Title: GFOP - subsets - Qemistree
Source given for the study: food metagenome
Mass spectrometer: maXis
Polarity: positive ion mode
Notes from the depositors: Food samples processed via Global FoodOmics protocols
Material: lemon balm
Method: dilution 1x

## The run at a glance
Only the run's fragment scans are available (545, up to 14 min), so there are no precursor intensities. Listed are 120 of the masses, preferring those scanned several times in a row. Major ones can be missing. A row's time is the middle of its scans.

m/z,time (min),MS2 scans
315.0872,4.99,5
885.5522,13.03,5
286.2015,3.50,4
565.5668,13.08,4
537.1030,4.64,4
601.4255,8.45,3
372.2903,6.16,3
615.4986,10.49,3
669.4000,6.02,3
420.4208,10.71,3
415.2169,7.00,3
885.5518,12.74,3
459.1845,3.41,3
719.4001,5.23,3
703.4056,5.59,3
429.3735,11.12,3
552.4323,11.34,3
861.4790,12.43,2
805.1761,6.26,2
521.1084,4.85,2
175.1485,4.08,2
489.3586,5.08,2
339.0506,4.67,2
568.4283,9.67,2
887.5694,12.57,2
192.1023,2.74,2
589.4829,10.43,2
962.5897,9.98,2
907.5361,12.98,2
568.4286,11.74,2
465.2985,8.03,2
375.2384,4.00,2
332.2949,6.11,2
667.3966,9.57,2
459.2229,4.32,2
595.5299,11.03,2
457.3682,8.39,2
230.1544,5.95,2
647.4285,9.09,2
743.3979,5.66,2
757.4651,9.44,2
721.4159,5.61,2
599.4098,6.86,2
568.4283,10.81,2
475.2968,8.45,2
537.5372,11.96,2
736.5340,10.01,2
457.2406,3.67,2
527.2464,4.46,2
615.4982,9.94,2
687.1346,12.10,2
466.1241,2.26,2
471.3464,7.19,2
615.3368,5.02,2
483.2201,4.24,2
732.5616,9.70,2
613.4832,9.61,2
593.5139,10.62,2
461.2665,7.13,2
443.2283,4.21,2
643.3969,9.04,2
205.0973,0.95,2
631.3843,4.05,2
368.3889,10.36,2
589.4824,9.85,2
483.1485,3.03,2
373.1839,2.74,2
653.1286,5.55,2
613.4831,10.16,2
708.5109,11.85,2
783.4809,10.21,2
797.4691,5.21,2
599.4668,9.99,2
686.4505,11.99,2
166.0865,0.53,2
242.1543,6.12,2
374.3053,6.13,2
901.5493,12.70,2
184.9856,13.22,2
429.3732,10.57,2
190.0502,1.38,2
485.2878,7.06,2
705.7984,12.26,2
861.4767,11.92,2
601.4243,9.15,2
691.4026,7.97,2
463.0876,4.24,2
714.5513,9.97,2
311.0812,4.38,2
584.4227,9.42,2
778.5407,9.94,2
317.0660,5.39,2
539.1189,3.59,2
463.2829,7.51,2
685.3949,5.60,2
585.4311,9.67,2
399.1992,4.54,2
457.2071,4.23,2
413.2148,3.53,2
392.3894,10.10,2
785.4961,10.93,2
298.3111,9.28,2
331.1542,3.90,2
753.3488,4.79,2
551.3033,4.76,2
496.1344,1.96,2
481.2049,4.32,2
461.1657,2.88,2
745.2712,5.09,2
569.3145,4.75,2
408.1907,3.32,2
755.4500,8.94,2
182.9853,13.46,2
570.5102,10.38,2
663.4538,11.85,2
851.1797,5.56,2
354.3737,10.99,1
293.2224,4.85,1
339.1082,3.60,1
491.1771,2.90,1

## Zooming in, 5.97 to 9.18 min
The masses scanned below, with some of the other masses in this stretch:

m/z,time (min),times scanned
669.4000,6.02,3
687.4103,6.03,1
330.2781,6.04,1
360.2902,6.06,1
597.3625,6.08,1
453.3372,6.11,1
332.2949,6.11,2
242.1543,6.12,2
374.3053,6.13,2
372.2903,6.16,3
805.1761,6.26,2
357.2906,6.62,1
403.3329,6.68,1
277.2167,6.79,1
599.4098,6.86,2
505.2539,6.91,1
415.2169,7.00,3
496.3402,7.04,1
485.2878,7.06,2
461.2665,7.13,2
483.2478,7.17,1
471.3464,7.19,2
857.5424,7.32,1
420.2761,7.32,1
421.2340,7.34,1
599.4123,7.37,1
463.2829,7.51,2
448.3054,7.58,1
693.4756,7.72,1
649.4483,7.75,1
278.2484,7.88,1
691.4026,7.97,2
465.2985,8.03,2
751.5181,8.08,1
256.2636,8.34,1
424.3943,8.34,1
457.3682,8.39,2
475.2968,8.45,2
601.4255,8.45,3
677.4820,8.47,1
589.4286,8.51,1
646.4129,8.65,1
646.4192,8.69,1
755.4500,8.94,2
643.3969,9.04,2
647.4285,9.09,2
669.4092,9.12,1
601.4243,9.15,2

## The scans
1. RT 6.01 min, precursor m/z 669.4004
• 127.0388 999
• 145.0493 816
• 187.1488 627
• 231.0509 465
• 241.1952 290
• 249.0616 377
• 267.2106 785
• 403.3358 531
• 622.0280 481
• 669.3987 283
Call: Best ion formula, uncertain: C39H57O9+.
Annotated peaks: 127.0388 C6H7O3+; 145.0493 C6H9O4+; 187.1488 C14H19+; 241.1952 C18H25+; 267.2106 C20H27+; 403.3358 C30H43+; 669.3987 C39H57O9+ (precursor)

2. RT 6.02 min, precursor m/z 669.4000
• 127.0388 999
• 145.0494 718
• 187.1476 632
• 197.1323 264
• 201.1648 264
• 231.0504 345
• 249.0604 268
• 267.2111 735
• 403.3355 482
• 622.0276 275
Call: Best ion formula, uncertain: C39H57O9+.
Annotated peaks: 127.0388 C6H7O3+; 145.0494 C6H9O4+; 187.1476 C14H19+; 197.1323 C15H17+; 231.0504 C9H11O7+; 249.0604 C9H13O8+; 267.2111 C20H27+; 403.3355 C30H43+

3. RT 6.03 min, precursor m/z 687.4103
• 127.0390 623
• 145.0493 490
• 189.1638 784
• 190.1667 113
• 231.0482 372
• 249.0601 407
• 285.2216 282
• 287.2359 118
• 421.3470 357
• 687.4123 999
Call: Best ion formula, uncertain: C39H59O10+.
Annotated peaks: 127.0390 C6H7O3+; 145.0493 C6H9O4+; 189.1638 C14H21+; 249.0601 C9H13O8+; 285.2216 C20H29O+; 287.2359 C20H31O+; 421.3470 C30H45O+; 687.4123 C39H59O10+ (precursor)

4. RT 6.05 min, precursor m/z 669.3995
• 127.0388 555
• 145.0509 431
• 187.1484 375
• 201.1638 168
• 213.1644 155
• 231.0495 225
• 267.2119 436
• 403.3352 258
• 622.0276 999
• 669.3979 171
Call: Best ion formula, uncertain: C39H57O9+. This ion alone may not settle the call.

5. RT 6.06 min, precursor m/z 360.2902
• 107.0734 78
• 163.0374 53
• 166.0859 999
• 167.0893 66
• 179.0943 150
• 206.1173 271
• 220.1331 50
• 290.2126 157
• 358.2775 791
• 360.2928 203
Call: Best ion formula, uncertain: C23H38NO2+.
Annotated peaks: 166.0859 C9H12NO2+; 179.0943 C10H13NO2+•; 206.1173 C12H16NO2+; 220.1331 C13H18NO2+; 360.2928 C23H38NO2+ (precursor)
Chance of each structure for C23H37NO2 [M+H]+: CN(C)c1ccc(C(=O)OCC(=CCCC(C)(C)C)CC(C)(C)C)cc1 (13%); 4-(hex-5-enylamino)-2-undec-10-enylbenzene-1,3-diol, C=CCCCCCCCCCc1c(O)ccc(NCCCCC=C)c1O (4%); Cc1cc(C2CCCCC(C(C)C)CCC(C)(C)C2)nc(C)c1C(=O)O (4%); other (79%)

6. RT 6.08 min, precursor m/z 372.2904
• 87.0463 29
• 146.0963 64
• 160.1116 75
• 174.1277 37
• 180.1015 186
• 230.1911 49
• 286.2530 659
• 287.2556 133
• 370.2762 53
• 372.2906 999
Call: Best ion formula, uncertain: C24H38NO2+.
Annotated peaks: 146.0963 C10H12N+; 160.1116 C11H14N+; 174.1277 C12H16N+; 180.1015 C10H14NO2+; 230.1911 C16H24N+; 286.2530 C20H32N+ loss of C4H6O2; 372.2906 C24H38NO2+ (precursor)

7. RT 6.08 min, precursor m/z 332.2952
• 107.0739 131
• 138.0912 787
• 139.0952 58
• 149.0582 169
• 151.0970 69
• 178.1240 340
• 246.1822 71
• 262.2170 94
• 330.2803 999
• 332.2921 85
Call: Best ion formula, uncertain: C22H38NO+.

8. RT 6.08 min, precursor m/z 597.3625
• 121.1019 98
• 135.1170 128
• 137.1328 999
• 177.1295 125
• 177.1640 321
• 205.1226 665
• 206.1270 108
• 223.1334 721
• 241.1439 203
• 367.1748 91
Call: Small ions: 137.1328 C10H17+, 135.1170 C10H15+.

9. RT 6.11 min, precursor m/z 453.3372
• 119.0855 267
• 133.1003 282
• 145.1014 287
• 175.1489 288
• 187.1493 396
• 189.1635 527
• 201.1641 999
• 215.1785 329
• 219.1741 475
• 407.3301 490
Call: The ion is C30H45O3+.
Annotated peaks: 119.0855 C9H11+; 133.1003 C10H13+; 145.1014 C11H13+; 175.1489 C13H19+; 189.1635 C14H21+; 201.1641 C15H21+; 215.1785 C16H23+; 219.1741 C15H23O+; 407.3301 C29H43O+ loss of CH2O2

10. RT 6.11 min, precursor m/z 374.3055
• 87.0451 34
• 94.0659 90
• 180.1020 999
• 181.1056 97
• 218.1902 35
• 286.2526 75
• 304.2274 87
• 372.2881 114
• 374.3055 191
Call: Best ion formula, uncertain: C24H40NO2+.
Annotated peaks: 94.0659 C6H8N+; 180.1020 C10H14NO2+; 286.2526 C20H32N+ loss of C4H8O2; 304.2274 C19H30NO2+ loss of C5H10; 374.3055 C24H40NO2+ (precursor)

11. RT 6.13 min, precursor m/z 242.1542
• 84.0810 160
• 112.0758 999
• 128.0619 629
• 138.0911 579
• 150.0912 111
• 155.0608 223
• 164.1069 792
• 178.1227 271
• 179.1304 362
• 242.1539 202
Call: The ion is C16H20NO+.
Annotated peaks: 84.0810 C5H10N+; 112.0758 C6H10NO+; 128.0619 C10H8+•; 138.0911 C8H12NO+; 150.0912 C9H12NO+ loss of C7H8; 164.1069 C10H14NO+ loss of C6H6; 178.1227 C11H16NO+ loss of C5H4; 179.1304 C11H17NO+•; 242.1539 C16H20NO+ (precursor)

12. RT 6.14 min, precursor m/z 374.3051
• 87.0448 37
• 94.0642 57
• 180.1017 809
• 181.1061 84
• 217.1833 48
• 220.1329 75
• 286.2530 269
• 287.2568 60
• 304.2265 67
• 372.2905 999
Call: Best ion formula, uncertain: C24H40NO2+.
Annotated peaks: 94.0642 C6H8N+; 180.1017 C10H14NO2+; 220.1329 C13H18NO2+; 286.2530 C20H32N+ loss of C4H8O2; 304.2265 C19H30NO2+ loss of C5H10

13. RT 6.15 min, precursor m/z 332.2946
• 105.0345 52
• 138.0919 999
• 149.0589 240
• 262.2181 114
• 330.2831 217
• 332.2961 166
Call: Best ion formula, uncertain: C22H38NO+. A better scan would help confirm this.
Annotated peaks: 138.0919 C8H12NO+; 332.2961 C22H38NO+ (precursor)

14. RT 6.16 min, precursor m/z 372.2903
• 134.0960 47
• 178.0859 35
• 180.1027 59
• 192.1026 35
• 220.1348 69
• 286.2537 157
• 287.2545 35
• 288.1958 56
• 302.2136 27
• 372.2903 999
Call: Best ion formula, uncertain: C24H38NO2+.
Annotated peaks: 134.0960 C9H12N+; 178.0859 C10H12NO2+; 180.1027 C10H14NO2+; 192.1026 C11H14NO2+; 286.2537 C20H32N+ loss of C4H6O2; 288.1958 C18H26NO2+ loss of C6H12; 372.2903 C24H38NO2+ (precursor)
Chance of each structure for C24H37NO2 [M+H]+: CC1CCC2C(C1)c1c([nH]c(C(C)(C)C3CCCCC3)cc1=O)OC2(C)C (19%); other (81%)

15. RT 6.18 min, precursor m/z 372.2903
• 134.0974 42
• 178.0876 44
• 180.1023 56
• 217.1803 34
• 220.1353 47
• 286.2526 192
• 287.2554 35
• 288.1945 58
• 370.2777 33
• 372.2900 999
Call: Best ion formula, uncertain: C24H38NO2+. A better scan would help confirm this.
Annotated peaks: 134.0974 C9H12N+; 180.1023 C10H14NO2+; 286.2526 C20H32N+ loss of C4H6O2; 372.2900 C24H38NO2+ (precursor)

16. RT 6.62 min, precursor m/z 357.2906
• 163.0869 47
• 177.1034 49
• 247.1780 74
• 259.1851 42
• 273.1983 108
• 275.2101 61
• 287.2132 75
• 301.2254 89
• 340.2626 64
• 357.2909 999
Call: Neutral losses: NH3 to 340.2626.

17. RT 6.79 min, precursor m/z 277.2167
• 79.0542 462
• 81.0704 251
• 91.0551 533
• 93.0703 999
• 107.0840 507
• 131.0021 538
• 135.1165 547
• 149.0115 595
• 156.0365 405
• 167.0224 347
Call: The ion is C18H29O2+.
Annotated peaks: 79.0542 C6H7+; 81.0704 C6H9+; 91.0551 C7H7+; 93.0703 C7H9+; 135.1165 C10H15+

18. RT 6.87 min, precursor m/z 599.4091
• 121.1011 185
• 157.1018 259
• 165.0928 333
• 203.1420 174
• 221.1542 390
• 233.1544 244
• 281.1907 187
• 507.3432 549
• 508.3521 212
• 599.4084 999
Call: The ion is C40H55O4+.
Annotated peaks: 121.1011 C9H13+; 157.1018 C12H13+; 203.1420 C14H19O+; 221.1542 C14H21O2+; 233.1544 C15H21O2+; 281.1907 C20H25O+; 599.4084 C40H55O4+ (precursor)

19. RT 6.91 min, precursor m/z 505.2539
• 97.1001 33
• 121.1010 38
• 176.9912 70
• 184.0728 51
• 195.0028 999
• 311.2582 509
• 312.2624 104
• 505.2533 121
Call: C22H43NaO9P+; most likely C22H43O9P as [M+Na]+. No structure assigned. Class: Glycerophospholipids.
Annotated peaks: 195.0028 C3H9NaO6P+; 311.2582 C19H35O3+; 505.2533 C22H43NaO9P+ (precursor)

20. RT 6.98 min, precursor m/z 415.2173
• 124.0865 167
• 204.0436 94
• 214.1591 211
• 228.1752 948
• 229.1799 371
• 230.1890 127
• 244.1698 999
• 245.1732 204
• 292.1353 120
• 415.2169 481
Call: Best ion formula, uncertain: C22H31N4O2S+.
Annotated peaks: 124.0865 C6H10N3+; 214.1591 C15H20N+; 228.1752 C16H22N+; 244.1698 C16H22NO+; 292.1353 C14H20N4OS+•; 415.2169 C22H31N4O2S+ (precursor)

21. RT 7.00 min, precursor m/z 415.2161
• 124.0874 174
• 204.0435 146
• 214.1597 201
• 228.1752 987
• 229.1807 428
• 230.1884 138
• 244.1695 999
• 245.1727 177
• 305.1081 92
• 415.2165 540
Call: Best ion formula, uncertain: C22H31N4O2S+.
Annotated peaks: 124.0874 C6H10N3+; 214.1597 C15H20N+; 228.1752 C16H22N+; 244.1695 C16H22NO+; 415.2165 C22H31N4O2S+ (precursor)

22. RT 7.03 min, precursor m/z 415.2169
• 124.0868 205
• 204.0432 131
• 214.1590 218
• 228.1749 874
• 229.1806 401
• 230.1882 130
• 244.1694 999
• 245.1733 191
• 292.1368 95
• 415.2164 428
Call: Best ion formula, uncertain: C22H31N4O2S+.
Annotated peaks: 124.0868 C6H10N3+; 214.1590 C15H20N+; 228.1749 C16H22N+; 244.1694 C16H22NO+; 292.1368 C16H22NO2S+; 415.2164 C22H31N4O2S+ (precursor)

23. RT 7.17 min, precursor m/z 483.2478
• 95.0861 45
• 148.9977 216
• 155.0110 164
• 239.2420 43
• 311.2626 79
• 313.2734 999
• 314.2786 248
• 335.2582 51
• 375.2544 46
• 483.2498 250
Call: C23H41NaO7P+; most likely C23H41O7P as [M+Na]+. No structure assigned.
Annotated peaks: 95.0861 C7H11+; 148.9977 C2H7NaO4P+; 313.2734 C19H37O3+; 335.2582 C21H35O3+; 483.2498 C23H41NaO7P+ (precursor)
Chance of each structure for C23H41O7P [M+Na]+: CCC=CCC=CCC=CCCCCCCCC(=O)OCC(O)COP(=O)(O)OCC (49%); other (51%)

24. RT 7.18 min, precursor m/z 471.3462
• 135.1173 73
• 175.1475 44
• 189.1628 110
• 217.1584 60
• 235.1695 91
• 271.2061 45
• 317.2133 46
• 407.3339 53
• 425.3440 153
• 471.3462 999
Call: [M+H]+ of C30H46O4, probably enoxolone, CC1(C(=O)O)CCC2(C)CCC3(C)C(=CC(=O)C4C5(C)CCC(O)C(C)(C)C5CCC43C)C2C1.
Annotated peaks: 135.1173 C10H15+; 175.1475 C13H19+; 189.1628 C14H21+; 217.1584 C15H21O+; 235.1695 C15H23O2+; 271.2061 C19H27O+; 471.3462 C30H47O4+ (precursor)
Chance of each structure for C30H46O4 [M+H]+: enoxolone, CC1(C(=O)O)CCC2(C)CCC3(C)C(=CC(=O)C4C5(C)CCC(O)C(C)(C)C5CCC43C)C2C1 (85%); other (15%)

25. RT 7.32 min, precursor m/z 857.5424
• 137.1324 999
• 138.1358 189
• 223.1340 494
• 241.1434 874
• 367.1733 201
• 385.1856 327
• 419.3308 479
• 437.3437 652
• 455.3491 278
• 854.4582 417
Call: Small ions: 137.1324 C10H17+.

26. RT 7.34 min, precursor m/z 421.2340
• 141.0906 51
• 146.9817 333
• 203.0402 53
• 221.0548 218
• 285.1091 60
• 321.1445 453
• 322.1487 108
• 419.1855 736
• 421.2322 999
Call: C18H39NaO7P+; most likely C18H39O7P as [M+Na]+. No structure assigned.
Annotated peaks: 141.0906 C8H13O2+; 146.9817 C2H5NaO4P+; 221.0548 C6H15NaO5P+; 285.1091 C10H22O7P+; 321.1445 C12H27NaO6P+; 421.2322 C18H39NaO7P+ (precursor)
Chance of each structure for C18H39O7P [M+Na]+: Tri(butoxyethyl)phosphate, CCCCOCCOP(=O)(OCCOCCCC)OCCOCCCC (16%); other (84%)

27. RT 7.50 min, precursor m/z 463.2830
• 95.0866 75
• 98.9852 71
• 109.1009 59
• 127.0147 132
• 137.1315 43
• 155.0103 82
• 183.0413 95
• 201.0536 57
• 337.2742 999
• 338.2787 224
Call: Tentatively CCCCCC=CCC=CCCCCCCCC(=O)OCC(O)COP(=O)(O)OCC or a related isomer (C23H43O7P, [M+H]+).
Annotated peaks: 109.1009 C8H13+; 127.0147 C2H8O4P+; 137.1315 C10H17+; 155.0103 C3H8O5P+; 183.0413 C5H12O5P+; 201.0536 C12H9O3+; 337.2742 C21H37O3+
Chance of each structure for C23H43O7P [M+H]+: CCCCCC=CCC=CCCCCCCCC(=O)OCC(O)COP(=O)(O)OCC (41%); CCCCCC=CCC=CCCCCCCCC(=O)OC(CO)COP(=O)(O)OCC (in silico) (5%); other (54%)

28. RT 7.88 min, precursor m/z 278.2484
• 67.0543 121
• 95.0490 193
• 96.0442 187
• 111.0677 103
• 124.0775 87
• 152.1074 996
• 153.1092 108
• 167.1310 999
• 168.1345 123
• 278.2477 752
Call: A weak lead: FA 14:3 amide of isobutylamine, C18H31NO, [M+H]+.
Annotated peaks: 67.0543 C5H7+; 95.0490 C6H7O+; 96.0442 C5H6NO+; 152.1074 C9H14NO+; 278.2477 C18H32NO+ (precursor)

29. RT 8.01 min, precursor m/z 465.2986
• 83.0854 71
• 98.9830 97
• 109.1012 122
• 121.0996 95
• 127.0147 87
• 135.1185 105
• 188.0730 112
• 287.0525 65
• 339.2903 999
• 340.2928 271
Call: Tentatively CCCCCCCCC=CCCCCCCCC(=O)OCC(O)COP(=O)(O)OCC or a related isomer (C23H45O7P, [M+H]+). This ion alone may not settle the call.
Annotated peaks: 83.0854 C6H11+; 109.1012 C8H13+; 127.0147 C2H8O4P+; 339.2903 C21H39O3+

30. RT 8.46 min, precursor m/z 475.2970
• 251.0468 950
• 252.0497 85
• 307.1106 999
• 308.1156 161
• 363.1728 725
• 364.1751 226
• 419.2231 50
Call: C28H44O4P+; most likely C28H43O4P as [M+H]+. No structure assigned. Class: Organic phosphoric acids and derivatives.
Annotated peaks: 251.0468 C12H12O4P+; 363.1728 C20H28O4P+

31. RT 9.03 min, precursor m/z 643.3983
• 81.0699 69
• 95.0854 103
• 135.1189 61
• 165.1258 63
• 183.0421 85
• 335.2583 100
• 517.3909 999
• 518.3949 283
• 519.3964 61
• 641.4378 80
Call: Small ions: 95.0854 C7H11+, 81.0699 C6H9+.

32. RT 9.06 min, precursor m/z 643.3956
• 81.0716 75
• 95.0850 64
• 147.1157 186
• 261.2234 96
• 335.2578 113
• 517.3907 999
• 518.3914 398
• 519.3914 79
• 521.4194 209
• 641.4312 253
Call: Small ions: 95.0850 C7H11+.

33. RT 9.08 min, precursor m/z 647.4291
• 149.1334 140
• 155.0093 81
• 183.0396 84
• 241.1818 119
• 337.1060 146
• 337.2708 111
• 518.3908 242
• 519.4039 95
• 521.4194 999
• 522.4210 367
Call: C34H64O9P+; most likely C34H63O9P as [M+H]+. No structure assigned.
Annotated peaks: 519.4039 C32H55O5+; 521.4194 C32H57O5+
Chance of each structure for C34H63O9P [M+H]+: CCCCCC=CCC=CCCCCCCCC(=O)OC(COC(=O)CCCCCCCCCCO)COP(=O)(O)OCC (in silico) (11%); CCCCCC=CCC=CCCCCCCCC(=O)OCC(COP(=O)(O)OCC)OC(=O)CCCCCCCCCCO (in silico) (5%); other (84%)

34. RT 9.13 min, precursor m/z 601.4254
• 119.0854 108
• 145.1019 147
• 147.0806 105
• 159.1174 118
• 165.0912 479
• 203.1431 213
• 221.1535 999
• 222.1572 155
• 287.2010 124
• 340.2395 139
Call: Best ion formula, uncertain: C40H57O4+.
Annotated peaks: 119.0854 C9H11+; 145.1019 C11H13+; 147.0806 C10H11O+; 159.1174 C12H15+; 165.0912 C10H13O2+; 203.1431 C14H19O+; 221.1535 C14H21O2+; 287.2010 C19H27O2+; 340.2395 C23H32O2+•

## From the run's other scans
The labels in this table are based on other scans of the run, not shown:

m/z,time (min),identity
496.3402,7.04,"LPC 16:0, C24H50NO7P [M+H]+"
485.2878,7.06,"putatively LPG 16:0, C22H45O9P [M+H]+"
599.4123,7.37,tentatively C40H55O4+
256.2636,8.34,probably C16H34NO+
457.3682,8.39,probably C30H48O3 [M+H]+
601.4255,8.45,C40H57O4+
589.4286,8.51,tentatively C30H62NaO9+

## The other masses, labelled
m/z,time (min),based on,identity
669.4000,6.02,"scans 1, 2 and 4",tentatively C39H57O9+
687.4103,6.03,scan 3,tentatively C39H59O10+
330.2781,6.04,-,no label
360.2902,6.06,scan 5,tentatively C23H38NO2+
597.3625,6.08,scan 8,no label
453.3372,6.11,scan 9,C30H45O3+
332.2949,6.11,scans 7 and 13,tentatively C22H38NO+
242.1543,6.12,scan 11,C16H20NO+
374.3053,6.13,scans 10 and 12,tentatively C24H40NO2+
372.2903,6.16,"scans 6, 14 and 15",tentatively C24H38NO2+
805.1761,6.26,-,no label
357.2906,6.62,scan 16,no label
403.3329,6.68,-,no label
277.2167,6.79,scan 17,C18H29O2+
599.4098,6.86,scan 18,C40H55O4+
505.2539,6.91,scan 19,probably C22H43O9P [M+Na]+
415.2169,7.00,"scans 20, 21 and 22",tentatively C22H31N4O2S+
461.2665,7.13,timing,probably [M+H]+ of the molecule that gives 483.2478 (C23H41O7P)
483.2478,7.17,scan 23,probably C23H41O7P [M+Na]+
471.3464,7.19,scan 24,"likely enoxolone, C30H46O4 [M+H]+"
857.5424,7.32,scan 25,no label
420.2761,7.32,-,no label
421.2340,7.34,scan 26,probably C18H39O7P [M+Na]+
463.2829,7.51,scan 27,"tentatively CCCCCC=CCC=CCCCCCCCC(=O)OCC(O)COP(=O)(O)OCC or an isomer, C23H43O7P [M+H]+"
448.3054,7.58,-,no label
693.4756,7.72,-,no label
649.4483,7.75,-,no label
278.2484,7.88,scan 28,"tentatively FA 14:3 amide of isobutylamine, C18H31NO [M+H]+"
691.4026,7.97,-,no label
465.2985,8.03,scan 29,"tentatively CCCCCCCCC=CCCCCCCCC(=O)OCC(O)COP(=O)(O)OCC or an isomer, C23H45O7P [M+H]+"
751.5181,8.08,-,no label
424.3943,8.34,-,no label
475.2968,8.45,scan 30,probably C28H43O4P [M+H]+
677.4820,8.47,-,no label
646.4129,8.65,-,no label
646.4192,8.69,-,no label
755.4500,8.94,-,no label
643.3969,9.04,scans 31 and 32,no label
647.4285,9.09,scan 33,probably C34H63O9P [M+H]+
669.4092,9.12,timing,probably [M+Na]+ of the molecule that gives 647.4285 (C34H63O9P)
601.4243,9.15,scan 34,tentatively C40H57O4+

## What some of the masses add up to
- At 7.17 min, 2 masses probably come from one molecule, C23H41O7P: 483.2478 [M+Na]+ and 461.2665 [M+H]+.
- At 9.09 min, 2 masses probably come from one molecule, C34H63O9P: 647.4285 [M+H]+ and 669.4092 [M+Na]+.